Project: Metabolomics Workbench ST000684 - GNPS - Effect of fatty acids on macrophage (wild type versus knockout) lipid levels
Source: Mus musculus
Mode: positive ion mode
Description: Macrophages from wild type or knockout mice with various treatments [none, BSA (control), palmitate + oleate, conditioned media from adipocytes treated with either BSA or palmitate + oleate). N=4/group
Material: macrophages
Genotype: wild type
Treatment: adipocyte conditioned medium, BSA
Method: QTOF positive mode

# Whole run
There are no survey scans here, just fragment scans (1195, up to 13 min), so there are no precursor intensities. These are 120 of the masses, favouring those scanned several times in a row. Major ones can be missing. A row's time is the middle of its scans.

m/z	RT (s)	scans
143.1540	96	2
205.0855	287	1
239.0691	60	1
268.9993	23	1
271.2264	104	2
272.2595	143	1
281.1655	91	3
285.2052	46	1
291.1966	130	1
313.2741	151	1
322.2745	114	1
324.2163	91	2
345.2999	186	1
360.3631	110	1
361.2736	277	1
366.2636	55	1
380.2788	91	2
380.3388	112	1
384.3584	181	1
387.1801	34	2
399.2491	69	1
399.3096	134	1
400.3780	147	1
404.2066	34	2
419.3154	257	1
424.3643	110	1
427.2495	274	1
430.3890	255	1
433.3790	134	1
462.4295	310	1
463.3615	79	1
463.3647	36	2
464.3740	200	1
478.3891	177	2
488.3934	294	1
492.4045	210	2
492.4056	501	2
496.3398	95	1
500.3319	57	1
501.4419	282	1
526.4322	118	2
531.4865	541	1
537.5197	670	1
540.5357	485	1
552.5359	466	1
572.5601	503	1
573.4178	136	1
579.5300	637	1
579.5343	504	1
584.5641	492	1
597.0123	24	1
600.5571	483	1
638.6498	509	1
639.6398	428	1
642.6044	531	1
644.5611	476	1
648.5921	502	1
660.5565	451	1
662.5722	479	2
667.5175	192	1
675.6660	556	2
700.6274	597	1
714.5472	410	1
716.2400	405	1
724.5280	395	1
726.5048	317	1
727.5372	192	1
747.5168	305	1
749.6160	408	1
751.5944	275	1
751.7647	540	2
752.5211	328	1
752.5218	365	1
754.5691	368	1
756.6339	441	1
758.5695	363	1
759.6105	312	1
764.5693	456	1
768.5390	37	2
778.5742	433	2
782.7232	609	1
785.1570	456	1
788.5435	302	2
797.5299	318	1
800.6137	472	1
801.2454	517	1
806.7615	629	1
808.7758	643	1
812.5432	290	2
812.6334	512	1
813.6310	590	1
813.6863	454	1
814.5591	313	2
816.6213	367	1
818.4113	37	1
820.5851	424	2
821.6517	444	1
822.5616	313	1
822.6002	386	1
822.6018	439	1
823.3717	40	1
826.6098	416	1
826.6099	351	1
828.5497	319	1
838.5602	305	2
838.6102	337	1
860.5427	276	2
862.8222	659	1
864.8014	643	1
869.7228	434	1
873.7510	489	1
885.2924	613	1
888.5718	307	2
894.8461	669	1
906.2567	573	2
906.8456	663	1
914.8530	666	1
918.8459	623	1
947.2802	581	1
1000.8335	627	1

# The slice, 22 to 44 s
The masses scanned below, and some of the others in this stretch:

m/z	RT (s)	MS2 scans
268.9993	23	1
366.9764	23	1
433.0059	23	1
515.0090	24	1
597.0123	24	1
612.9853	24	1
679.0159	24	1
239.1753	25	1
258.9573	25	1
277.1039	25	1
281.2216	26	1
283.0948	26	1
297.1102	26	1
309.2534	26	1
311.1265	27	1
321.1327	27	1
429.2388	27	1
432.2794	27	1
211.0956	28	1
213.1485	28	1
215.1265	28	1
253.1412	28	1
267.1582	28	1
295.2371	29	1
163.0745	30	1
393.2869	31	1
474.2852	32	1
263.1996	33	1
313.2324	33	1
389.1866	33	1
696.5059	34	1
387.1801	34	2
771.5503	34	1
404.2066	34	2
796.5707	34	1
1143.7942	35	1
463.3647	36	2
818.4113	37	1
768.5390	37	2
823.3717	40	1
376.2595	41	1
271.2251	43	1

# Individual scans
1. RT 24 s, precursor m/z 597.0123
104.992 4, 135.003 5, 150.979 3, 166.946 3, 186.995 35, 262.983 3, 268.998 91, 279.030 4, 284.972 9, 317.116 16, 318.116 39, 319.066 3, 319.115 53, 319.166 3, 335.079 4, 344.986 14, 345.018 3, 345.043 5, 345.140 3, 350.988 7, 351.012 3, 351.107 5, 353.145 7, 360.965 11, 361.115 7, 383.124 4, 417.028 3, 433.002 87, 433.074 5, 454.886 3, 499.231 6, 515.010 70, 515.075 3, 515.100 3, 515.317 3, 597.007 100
Reads as salt cluster ion (C14H21O14Na8+).

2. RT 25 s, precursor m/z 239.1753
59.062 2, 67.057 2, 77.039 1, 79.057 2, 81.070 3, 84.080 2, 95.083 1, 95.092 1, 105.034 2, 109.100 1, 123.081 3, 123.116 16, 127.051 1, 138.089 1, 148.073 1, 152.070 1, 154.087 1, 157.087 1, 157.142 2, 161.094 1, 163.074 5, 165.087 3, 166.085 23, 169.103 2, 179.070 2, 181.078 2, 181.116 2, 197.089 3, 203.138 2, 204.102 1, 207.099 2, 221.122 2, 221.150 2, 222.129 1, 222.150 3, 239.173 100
Candidate ion formulas, none certain: C13H23N2O2+, score 0.86. If right, neutral C13H22N2O2, [M+H]+. Under C13H23N2O2+: peaks explained: 166.085 C9H12NO2+, 123.116 C9H15+, 81.070 C6H9+.

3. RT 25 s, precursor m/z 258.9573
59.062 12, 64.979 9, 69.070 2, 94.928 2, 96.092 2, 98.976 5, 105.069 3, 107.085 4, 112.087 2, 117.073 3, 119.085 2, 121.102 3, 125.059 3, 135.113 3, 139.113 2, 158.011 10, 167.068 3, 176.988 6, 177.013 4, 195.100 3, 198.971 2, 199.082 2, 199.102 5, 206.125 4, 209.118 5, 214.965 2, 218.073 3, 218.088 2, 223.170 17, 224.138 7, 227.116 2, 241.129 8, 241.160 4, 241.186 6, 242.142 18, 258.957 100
Not annotated.

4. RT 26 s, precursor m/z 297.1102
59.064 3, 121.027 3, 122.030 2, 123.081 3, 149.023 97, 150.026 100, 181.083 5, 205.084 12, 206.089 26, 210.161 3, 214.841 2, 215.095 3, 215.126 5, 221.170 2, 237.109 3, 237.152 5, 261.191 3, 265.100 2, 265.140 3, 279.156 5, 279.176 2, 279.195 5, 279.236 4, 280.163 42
Tentative composition C18H17O4+.

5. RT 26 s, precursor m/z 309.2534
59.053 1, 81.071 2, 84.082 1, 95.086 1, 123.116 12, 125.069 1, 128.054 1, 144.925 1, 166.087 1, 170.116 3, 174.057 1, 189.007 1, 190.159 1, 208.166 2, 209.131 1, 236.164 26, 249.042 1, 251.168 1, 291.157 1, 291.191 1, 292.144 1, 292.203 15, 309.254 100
Ion C18H33N2O2+, likely [M+H]+ of C18H32N2O2; structure open. This scan alone may not settle the call.

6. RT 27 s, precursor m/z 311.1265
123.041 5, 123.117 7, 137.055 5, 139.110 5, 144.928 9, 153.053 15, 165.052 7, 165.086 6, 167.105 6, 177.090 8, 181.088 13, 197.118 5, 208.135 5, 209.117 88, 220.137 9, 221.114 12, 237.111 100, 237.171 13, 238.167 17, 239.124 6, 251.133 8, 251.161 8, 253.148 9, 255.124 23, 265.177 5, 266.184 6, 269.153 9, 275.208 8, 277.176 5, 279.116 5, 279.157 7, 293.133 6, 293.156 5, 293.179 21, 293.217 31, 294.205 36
Tentative composition C19H19O4+. This spectrum alone may not be enough to confirm it.

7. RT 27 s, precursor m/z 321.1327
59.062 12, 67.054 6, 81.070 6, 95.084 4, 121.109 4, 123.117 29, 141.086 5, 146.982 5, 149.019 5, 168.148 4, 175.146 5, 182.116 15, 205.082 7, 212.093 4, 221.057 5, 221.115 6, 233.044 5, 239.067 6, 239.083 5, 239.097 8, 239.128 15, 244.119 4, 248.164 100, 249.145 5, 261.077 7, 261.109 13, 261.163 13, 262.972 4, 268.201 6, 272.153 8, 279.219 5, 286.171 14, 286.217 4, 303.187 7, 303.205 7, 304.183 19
Fragments with one fitting formula: 123.117 C9H15+, 81.070 C6H9+, 67.054 C5H7+.

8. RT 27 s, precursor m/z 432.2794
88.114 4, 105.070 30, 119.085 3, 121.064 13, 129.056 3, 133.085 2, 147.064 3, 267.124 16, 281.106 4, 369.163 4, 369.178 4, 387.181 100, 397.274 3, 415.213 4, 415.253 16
Tentative composition C18H42NO10+. This scan alone may not settle the call.

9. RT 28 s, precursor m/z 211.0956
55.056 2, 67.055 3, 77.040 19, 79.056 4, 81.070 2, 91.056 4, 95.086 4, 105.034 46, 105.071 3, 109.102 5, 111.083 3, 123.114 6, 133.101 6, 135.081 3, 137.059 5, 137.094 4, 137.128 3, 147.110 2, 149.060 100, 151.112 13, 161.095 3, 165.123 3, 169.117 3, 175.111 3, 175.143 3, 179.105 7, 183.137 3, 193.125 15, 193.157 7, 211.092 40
Ion C11H15O4+, likely [M+H]+ of C11H14O4; structure open. This scan alone may not settle the call.
Structure candidates for C11H14O4 [M+H]+, most likely first:
- 2-(2-Hydroxyethoxy)ethyl benzoate, O=C(OCCOCCO)c1ccccc1, p=33%
- 2-(methoxymethoxy)ethyl benzoate, COCOCCOC(=O)c1ccccc1, p=19%
- not listed, p=48%

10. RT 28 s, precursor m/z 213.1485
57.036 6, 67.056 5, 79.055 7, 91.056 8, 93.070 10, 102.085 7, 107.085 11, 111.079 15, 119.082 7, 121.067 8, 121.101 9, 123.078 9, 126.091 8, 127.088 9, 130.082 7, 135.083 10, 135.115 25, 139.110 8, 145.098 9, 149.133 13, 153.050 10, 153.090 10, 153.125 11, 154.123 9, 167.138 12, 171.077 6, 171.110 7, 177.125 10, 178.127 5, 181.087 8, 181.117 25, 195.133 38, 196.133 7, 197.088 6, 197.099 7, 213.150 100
Precursor loses CH2O2 + H2O to 149.133. Fragments with one fitting formula: 149.133 C11H17+, 121.101 C9H13+, 107.085 C8H11+, 93.070 C7H9+.

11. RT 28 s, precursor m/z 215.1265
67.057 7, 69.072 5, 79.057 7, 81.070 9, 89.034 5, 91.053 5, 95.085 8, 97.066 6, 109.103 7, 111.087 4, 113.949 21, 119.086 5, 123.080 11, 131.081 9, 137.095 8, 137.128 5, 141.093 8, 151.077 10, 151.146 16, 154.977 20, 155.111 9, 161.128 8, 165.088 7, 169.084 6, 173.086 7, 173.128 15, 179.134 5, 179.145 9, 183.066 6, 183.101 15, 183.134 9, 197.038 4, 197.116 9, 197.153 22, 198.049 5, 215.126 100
Tentative composition C11H19O4+. This scan alone may not settle the call.

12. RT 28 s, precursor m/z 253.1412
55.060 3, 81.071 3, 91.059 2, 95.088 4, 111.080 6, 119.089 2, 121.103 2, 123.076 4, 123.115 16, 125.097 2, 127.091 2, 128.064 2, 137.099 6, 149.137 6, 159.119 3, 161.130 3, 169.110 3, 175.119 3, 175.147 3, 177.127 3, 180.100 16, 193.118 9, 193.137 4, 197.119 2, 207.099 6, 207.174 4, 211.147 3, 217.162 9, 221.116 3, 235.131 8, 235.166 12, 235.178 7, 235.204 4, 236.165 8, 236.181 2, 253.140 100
Precursor loses H2O to 235.131, C2H6O to 207.099, C2H4O2 to 193.118.

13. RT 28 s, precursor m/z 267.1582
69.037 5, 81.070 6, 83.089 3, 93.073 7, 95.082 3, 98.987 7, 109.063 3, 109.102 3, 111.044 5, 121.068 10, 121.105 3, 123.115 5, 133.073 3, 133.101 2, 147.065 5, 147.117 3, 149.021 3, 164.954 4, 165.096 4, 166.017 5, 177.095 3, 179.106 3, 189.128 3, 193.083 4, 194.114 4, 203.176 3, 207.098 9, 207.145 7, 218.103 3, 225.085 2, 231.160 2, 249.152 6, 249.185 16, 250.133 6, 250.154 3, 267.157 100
Fragments with one fitting formula: 147.117 C11H15+, 133.101 C10H13+, 81.070 C6H9+.

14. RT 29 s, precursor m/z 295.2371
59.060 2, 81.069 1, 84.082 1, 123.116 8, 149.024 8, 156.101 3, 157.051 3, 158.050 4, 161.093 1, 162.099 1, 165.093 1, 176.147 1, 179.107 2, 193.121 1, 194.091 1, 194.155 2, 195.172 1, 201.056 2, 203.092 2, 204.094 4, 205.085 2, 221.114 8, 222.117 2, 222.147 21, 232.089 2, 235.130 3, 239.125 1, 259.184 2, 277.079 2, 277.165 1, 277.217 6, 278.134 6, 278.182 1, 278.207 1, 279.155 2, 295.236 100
Fragments with one fitting formula: 123.116 C9H15+, 59.060 C2H7N2+.

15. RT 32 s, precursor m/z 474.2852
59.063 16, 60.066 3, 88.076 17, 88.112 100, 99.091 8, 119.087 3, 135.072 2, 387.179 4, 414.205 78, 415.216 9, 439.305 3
Candidate ion formulas, none certain: C27H40NO6+, score 0.37. Fragments with one fitting formula: 99.091 C5H11N2+, 88.112 C5H14N+, 88.076 C4H10NO+.

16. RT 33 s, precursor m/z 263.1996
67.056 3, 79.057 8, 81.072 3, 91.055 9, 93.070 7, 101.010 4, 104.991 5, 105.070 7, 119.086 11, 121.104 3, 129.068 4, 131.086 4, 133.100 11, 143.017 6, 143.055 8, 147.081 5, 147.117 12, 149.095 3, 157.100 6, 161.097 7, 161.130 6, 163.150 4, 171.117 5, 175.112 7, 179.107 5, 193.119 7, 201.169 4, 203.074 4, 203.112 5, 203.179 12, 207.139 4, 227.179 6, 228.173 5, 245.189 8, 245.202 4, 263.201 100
Assigned product ions: 203.179 C15H23+, 147.117 C11H15+, 91.055 C7H7+. Composition C17H27O2+; not identified further.

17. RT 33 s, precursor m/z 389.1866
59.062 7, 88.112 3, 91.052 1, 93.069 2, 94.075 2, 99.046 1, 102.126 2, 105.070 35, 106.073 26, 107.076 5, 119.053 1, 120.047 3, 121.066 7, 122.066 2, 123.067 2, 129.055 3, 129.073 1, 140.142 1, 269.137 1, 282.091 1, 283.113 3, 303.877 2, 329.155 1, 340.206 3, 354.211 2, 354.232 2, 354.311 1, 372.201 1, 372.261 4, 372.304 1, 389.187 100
Tentative composition C22H27O6+. The selected precursor is its M+2 isotope peak.

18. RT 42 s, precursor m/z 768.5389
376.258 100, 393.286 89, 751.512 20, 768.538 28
[2M+NH4]+ of C21H33N3O3; best candidate, uncertain: CC(C)(C)C(=O)Nc1cc(NC(=O)C(C)(C)C)cc(NC(=O)C(C)(C)C)c1. Likely class: Benzene and substituted derivatives. This ion alone may not settle the call.

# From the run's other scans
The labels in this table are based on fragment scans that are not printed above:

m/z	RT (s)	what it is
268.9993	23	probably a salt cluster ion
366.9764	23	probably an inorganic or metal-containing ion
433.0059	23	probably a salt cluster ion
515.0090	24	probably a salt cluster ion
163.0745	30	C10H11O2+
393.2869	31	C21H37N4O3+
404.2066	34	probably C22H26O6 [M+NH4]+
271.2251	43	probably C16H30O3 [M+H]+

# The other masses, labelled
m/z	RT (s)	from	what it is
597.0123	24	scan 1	probably a salt cluster ion
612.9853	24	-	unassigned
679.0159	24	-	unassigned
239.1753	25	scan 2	unassigned
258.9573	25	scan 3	unassigned
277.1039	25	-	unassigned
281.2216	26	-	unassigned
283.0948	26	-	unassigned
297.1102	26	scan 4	tentatively C18H17O4+
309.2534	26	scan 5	probably C18H32N2O2 [M+H]+
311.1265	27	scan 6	tentatively C19H19O4+
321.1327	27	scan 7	unassigned
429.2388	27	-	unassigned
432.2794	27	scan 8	tentatively C18H42NO10+
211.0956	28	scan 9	probably C11H14O4 [M+H]+
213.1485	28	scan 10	unassigned
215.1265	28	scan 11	tentatively C11H19O4+
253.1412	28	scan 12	unassigned
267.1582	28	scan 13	unassigned
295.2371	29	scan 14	unassigned
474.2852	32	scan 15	unassigned
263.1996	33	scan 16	probably C17H27O2+
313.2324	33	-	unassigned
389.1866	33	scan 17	perhaps an isotope peak of C22H27O6+
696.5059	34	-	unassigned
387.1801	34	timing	probably [M+H]+ of the molecule that gives 404.2066 (C22H26O6)
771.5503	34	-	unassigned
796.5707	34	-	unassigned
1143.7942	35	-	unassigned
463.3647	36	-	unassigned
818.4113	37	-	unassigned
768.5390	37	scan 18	tentatively CC(C)(C)C(=O)Nc1cc(NC(=O)C(C)(C)C)cc(NC(=O)C(C)(C)C)c1, C21H33N3O3 [2M+NH4]+, usually a lab contaminant
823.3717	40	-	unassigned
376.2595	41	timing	probably [M+H]+ of the molecule that gives 768.5390 (C21H33N3O3), usually a lab contaminant

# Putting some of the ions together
- At 34 s, 2 masses probably come from one molecule, C22H26O6: 404.2066 [M+NH4]+ and 387.1801 [M+H]+.
- At 37 s, 2 masses probably come from one molecule, tentatively CC(C)(C)C(=O)Nc1cc(NC(=O)C(C)(C)C)cc(NC(=O)C(C)(C)C)c1 (C21H33N3O3), usually a lab contaminant: 768.5390 [2M+NH4]+ and 376.2595 [M+H]+.